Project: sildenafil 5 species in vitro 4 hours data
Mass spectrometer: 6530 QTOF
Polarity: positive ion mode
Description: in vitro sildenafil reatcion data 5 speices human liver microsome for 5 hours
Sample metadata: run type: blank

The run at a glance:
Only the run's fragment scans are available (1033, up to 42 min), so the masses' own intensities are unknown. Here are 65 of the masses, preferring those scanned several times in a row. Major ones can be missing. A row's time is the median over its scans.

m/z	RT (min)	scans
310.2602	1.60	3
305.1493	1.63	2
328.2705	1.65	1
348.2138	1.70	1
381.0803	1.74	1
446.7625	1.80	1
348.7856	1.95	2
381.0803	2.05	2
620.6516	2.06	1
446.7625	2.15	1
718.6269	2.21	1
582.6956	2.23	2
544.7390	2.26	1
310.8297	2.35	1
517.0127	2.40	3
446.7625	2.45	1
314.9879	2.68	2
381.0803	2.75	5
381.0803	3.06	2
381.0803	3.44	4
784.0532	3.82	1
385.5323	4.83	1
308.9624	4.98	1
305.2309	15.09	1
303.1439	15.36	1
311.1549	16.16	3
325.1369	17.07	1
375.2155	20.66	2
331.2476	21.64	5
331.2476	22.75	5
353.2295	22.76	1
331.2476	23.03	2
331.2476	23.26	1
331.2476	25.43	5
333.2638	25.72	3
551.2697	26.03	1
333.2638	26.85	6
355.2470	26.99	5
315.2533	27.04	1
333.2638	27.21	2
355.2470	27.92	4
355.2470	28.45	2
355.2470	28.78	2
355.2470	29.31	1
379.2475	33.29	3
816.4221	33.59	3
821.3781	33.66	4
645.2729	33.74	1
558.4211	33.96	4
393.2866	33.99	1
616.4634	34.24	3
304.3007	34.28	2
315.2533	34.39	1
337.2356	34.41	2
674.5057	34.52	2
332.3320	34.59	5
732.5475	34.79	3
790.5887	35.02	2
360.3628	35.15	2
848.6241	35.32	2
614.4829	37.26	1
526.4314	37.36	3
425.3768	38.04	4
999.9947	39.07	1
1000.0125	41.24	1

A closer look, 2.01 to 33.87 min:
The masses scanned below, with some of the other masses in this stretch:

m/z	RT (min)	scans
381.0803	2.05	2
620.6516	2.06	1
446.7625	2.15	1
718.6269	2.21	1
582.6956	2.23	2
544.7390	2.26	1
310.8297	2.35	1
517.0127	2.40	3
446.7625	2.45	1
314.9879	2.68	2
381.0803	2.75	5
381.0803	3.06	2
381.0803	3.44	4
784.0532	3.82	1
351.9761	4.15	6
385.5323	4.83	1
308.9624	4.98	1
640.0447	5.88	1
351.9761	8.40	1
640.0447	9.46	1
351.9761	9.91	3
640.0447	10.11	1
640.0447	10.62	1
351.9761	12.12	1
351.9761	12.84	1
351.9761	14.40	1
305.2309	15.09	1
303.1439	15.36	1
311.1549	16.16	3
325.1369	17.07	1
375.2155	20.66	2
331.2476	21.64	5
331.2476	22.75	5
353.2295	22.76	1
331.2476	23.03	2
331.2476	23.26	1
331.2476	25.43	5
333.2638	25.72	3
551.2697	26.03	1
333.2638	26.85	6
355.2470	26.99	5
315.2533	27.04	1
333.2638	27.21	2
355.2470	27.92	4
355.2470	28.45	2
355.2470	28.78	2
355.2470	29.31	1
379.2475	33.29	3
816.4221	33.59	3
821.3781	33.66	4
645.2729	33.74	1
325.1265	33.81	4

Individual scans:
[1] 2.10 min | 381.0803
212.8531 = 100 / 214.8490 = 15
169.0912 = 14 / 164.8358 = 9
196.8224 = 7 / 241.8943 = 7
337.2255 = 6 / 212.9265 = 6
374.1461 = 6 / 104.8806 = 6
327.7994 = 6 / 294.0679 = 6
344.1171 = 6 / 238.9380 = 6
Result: Likely inorganic or metal-containing ion. Estimated probability 0.65.

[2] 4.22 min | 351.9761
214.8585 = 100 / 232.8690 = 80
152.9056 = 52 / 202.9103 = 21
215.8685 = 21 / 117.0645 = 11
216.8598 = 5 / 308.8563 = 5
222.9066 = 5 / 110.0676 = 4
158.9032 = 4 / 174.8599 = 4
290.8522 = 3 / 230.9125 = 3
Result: Likely inorganic or metal-containing ion. Estimated probability 0.80.

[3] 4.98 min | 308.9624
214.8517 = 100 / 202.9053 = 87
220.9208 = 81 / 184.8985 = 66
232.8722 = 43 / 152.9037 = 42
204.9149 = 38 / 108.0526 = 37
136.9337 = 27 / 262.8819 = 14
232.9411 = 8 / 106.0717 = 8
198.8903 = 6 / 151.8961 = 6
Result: Likely inorganic or metal-containing ion. Estimated probability 0.65.

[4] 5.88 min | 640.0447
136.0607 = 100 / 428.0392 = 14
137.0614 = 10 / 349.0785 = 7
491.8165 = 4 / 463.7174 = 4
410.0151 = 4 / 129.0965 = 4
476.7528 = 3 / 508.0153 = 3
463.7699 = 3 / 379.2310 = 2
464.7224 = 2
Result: Tentatively Nc1ncnc2c1ncn2C1OC(COP(=O)(O)OP(=O)(O)OCC(O)C(O)C(O)C=O)C(O)C1OP(=O)(O)O or a related isomer (C15H24N5O17P3, [M+H]+). Estimated probability 0.52. Class: Purine nucleotides.
Assigned peaks: m/z 136.0607 C4H10NO4+
Ranked candidates for C15H24N5O17P3 [M+H]+: Nc1ncnc2c1ncn2C1OC(COP(=O)(O)OP(=O)(O)OCC(O)C(O)C(O)C=O)C(O)C1OP(=O)(O)O, p=0.07; Nc1ncnc2c1ncn2C1OC(COP(=O)(O)OP(=O)(O)OCC2OC(O)C(O)C2O)C(O)C1OP(=O)(O)O, p=0.05; ADP-ribose 2'-phosphate, Nc1ncnc2c1ncn2C1OC(COP(=O)(O)OP(=O)(O)OC2OC(CO)C(O)C2O)C(O)C1OP(=O)(O)O, p=0.03; other, p=0.85

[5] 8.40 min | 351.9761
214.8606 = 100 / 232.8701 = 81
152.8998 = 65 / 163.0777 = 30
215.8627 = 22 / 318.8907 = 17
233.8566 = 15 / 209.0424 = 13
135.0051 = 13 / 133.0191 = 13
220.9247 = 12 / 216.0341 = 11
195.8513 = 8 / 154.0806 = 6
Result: Likely inorganic or metal-containing ion. Estimated probability 0.65.

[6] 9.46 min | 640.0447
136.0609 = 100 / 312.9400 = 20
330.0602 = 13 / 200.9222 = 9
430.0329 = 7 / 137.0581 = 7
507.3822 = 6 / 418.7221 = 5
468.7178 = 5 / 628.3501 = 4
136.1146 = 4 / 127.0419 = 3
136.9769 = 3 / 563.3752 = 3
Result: Ion formula probably C15H25N5O17P3+. Estimated probability 0.57. Class: Purine nucleotides.
Assigned peaks: m/z 430.0329 C13H14N5O8P2+; m/z 136.0609 C4H10NO4+

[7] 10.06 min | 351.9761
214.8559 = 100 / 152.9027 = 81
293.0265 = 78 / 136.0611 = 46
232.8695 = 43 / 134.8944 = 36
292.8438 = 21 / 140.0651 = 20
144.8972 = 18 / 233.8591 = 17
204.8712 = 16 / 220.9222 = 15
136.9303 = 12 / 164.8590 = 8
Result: Likely inorganic or metal-containing ion. Estimated probability 0.65.

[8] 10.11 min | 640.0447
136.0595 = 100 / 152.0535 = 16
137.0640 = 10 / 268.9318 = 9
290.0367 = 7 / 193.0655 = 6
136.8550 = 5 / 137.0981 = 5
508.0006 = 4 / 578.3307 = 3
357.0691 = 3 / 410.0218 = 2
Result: Tentatively Nc1ncnc2c1ncn2C1OC(COP(=O)(O)OP(=O)(O)OCC(O)C(O)C(O)C=O)C(O)C1OP(=O)(O)O or a related isomer (C15H24N5O17P3, [M+H]+). Estimated probability 0.52. Class: Purine nucleotides.
Ranked candidates for C15H24N5O17P3 [M+H]+: Nc1ncnc2c1ncn2C1OC(COP(=O)(O)OP(=O)(O)OCC(O)C(O)C(O)C=O)C(O)C1OP(=O)(O)O, p=0.06; Nc1ncnc2c1ncn2C1OC(COP(=O)(O)OP(=O)(O)OCC2OC(O)C(O)C2O)C(O)C1OP(=O)(O)O, p=0.05; ADP-ribose 2'-phosphate, Nc1ncnc2c1ncn2C1OC(COP(=O)(O)OP(=O)(O)OC2OC(CO)C(O)C2O)C(O)C1OP(=O)(O)O, p=0.03; other, p=0.86

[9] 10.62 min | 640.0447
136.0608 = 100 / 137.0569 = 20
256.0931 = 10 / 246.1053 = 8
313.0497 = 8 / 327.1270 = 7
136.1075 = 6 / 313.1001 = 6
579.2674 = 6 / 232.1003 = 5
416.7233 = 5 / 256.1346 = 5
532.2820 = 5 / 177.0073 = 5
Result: Ion formula probably C15H25N5O17P3+. Estimated probability 0.59. Class: Purine nucleotides.
Assigned peaks: m/z 313.1001 C8H17N4O9+; m/z 313.0497 C14H10N4O3P+; m/z 256.0931 C10H14N3O5+; m/z 177.0073 C4H6N2O4P+; m/z 137.0569 C3H9N2O4+; m/z 136.0608 C4H10NO4+

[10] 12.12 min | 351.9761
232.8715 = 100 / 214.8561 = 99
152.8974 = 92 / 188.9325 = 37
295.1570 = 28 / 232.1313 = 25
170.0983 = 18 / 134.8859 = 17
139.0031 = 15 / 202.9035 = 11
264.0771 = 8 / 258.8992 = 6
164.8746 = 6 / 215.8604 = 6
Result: Likely inorganic or metal-containing ion. Estimated probability 0.80.

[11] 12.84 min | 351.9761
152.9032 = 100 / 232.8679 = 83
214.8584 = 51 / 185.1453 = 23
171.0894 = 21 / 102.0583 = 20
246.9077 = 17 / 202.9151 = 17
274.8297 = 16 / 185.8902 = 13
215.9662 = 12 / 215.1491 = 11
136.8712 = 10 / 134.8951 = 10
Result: Likely inorganic or metal-containing ion. Estimated probability 0.65.

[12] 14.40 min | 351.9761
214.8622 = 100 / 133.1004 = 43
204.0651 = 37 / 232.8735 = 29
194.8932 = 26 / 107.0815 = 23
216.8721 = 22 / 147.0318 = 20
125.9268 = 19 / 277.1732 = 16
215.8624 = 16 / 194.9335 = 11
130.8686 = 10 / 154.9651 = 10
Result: Likely inorganic or metal-containing ion. Estimated probability 0.65.

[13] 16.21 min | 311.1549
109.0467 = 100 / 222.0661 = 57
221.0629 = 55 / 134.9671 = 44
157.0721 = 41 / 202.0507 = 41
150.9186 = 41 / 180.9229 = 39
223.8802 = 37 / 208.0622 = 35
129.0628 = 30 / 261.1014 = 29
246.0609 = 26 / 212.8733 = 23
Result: Ion formula probably C19H20FN2O+. Some main peaks are unassigned, so the spectrum may be mixed.

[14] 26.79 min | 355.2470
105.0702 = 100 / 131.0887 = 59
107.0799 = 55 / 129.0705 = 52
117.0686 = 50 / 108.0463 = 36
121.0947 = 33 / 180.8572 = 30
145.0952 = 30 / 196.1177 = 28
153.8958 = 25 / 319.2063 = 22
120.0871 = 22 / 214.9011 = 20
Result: Ion formula probably C20H35O5+. Some main peaks are unassigned, so the spectrum may be mixed.

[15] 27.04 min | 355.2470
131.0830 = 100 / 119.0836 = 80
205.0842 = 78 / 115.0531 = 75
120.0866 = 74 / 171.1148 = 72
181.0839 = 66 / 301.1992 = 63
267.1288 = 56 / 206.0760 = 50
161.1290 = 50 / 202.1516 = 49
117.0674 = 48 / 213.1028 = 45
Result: Ion formula probably C20H35O5+. This scan alone may not settle the call. Some main peaks are unassigned, so the spectrum may be mixed.

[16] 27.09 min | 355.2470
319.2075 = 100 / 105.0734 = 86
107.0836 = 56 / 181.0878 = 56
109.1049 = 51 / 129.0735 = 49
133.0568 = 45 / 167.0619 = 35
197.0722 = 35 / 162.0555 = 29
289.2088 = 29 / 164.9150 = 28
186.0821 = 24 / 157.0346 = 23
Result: Ion formula probably C20H35O5+. This scan alone may not settle the call. Some main peaks are unassigned, so the spectrum may be mixed.

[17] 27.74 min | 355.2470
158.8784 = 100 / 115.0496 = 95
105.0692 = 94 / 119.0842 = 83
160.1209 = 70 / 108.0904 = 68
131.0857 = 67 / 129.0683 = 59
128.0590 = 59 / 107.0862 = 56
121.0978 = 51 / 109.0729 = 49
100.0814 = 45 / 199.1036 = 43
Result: Ion formula probably C20H35O5+. This scan alone may not settle the call. Some main peaks are unassigned, so the spectrum may be mixed.

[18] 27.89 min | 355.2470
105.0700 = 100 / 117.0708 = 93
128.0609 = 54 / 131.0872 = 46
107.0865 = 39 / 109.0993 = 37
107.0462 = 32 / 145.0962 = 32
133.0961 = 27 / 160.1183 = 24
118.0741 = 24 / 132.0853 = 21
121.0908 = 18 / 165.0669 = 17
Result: Ion formula C20H35O5+; adduct and structure open. Some main peaks are unassigned, so the spectrum may be mixed.

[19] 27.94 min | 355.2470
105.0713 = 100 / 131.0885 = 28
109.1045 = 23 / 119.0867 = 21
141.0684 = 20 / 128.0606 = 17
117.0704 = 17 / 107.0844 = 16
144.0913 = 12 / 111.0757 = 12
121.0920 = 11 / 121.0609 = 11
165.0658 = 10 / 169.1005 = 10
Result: Ion formula C20H35O5+; adduct and structure open.

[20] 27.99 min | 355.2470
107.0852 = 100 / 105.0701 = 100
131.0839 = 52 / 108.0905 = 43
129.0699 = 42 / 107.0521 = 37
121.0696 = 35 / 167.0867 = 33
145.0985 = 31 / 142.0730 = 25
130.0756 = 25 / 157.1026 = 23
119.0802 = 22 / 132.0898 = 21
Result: Ion formula C20H35O5+; adduct and structure open. Some main peaks are unassigned, so the spectrum may be mixed.

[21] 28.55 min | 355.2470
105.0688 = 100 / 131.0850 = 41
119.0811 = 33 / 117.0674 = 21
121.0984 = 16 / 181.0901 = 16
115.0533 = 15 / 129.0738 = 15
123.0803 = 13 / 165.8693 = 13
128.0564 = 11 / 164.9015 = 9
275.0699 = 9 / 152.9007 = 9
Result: Ion formula probably C20H35O5+.

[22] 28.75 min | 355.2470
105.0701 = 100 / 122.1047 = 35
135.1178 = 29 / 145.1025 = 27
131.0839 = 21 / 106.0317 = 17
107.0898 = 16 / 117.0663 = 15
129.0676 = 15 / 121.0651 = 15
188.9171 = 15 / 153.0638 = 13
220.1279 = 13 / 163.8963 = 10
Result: Ion formula probably C20H35O5+. Estimated probability 0.54.
Assigned peaks: m/z 145.1025 C11H13+; m/z 135.1178 C10H15+; m/z 121.0651 C8H9O+; m/z 105.0701 C8H9+

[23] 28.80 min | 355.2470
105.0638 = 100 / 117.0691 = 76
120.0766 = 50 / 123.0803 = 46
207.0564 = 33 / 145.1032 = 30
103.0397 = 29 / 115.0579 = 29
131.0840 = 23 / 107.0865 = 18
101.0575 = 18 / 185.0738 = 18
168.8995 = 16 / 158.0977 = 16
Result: Ion formula probably C20H35O5+. This scan alone may not settle the call. Some main peaks are unassigned, so the spectrum may be mixed.

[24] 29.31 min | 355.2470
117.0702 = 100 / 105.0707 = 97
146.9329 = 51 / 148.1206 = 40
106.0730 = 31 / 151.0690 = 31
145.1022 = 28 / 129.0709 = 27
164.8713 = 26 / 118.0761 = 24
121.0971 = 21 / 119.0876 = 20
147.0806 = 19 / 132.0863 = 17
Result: Ion formula probably C20H35O5+. Some main peaks are unassigned, so the spectrum may be mixed.

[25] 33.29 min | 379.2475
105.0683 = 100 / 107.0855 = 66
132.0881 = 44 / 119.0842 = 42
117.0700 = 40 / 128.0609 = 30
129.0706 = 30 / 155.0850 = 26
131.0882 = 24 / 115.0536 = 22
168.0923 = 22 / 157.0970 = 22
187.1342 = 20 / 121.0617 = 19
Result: Ion formula probably C22H35O5+.

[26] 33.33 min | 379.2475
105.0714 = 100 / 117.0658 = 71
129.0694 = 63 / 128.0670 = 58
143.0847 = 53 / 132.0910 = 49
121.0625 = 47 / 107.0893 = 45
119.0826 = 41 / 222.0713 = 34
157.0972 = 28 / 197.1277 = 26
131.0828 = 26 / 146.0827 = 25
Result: Ion formula probably C22H35O5+. Some main peaks are unassigned, so the spectrum may be mixed.

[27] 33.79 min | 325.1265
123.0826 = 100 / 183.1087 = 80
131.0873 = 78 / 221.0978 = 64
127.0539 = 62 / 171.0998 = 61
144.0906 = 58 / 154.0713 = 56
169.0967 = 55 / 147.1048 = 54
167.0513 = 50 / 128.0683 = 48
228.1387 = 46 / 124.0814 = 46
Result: Ion formula probably C16H21O7+. This scan alone may not settle the call. Some main peaks are unassigned, so the spectrum may be mixed.

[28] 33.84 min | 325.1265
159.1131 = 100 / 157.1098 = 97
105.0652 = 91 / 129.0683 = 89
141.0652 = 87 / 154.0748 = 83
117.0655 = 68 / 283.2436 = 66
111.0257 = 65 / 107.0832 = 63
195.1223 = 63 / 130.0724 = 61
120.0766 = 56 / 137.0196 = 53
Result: Ion formula probably C16H21O7+. This scan alone may not settle the call. Some main peaks are unassigned, so the spectrum may be mixed.

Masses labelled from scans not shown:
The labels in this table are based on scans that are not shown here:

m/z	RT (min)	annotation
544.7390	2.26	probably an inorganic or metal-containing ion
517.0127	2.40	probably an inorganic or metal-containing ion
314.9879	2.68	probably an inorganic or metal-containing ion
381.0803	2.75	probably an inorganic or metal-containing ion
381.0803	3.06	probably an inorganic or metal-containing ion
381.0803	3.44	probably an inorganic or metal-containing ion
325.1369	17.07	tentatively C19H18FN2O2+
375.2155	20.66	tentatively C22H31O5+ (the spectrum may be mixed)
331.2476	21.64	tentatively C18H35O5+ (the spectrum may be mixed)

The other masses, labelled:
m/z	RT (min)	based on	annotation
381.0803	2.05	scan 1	probably an inorganic or metal-containing ion
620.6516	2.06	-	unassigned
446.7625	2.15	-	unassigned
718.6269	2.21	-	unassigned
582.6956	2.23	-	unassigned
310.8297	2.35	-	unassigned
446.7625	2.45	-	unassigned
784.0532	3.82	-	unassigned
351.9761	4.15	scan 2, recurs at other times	probably an inorganic or metal-containing ion (perhaps background, or a peak's tail)
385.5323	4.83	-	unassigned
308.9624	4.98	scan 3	probably an inorganic or metal-containing ion
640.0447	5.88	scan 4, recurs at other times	tentatively Nc1ncnc2c1ncn2C1OC(COP(=O)(O)OP(=O)(O)OCC(O)C(O)C(O)C=O)C(O)C1OP(=O)(O)O or an isomer, C15H24N5O17P3 [M+H]+ (perhaps background, or a peak's tail)
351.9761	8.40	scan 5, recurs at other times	probably an inorganic or metal-containing ion (perhaps background, or a peak's tail)
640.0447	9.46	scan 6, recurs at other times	tentatively C15H25N5O17P3+ (perhaps background, or a peak's tail)
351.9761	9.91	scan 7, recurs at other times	probably an inorganic or metal-containing ion (perhaps background, or a peak's tail)
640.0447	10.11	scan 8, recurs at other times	tentatively Nc1ncnc2c1ncn2C1OC(COP(=O)(O)OP(=O)(O)OCC(O)C(O)C(O)C=O)C(O)C1OP(=O)(O)O or an isomer, C15H24N5O17P3 [M+H]+ (perhaps background, or a peak's tail)
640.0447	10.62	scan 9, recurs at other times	tentatively C15H25N5O17P3+ (perhaps background, or a peak's tail)
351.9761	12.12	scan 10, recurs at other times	probably an inorganic or metal-containing ion (perhaps background, or a peak's tail)
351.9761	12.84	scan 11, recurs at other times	probably an inorganic or metal-containing ion (perhaps background, or a peak's tail)
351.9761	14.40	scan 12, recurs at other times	probably an inorganic or metal-containing ion (perhaps background, or a peak's tail)
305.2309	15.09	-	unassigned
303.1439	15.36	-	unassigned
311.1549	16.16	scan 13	tentatively C19H20FN2O+ (the spectrum may be mixed)
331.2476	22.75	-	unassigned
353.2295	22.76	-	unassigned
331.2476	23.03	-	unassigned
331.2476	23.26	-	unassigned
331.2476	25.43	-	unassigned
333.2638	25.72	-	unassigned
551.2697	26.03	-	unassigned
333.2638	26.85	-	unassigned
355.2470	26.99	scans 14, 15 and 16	tentatively C20H35O5+ (the spectrum may be mixed)
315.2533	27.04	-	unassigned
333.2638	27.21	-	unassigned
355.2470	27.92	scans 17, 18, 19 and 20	tentatively C20H35O5+ (the spectrum may be mixed)
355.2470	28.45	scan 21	tentatively C20H35O5+
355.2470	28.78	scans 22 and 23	tentatively C20H35O5+
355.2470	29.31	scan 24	tentatively C20H35O5+ (the spectrum may be mixed)
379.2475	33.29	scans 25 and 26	tentatively C22H35O5+
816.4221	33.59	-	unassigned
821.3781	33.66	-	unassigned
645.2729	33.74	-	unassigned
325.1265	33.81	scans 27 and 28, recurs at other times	tentatively C16H21O7+ (the spectrum may be mixed) (perhaps background, or a peak's tail)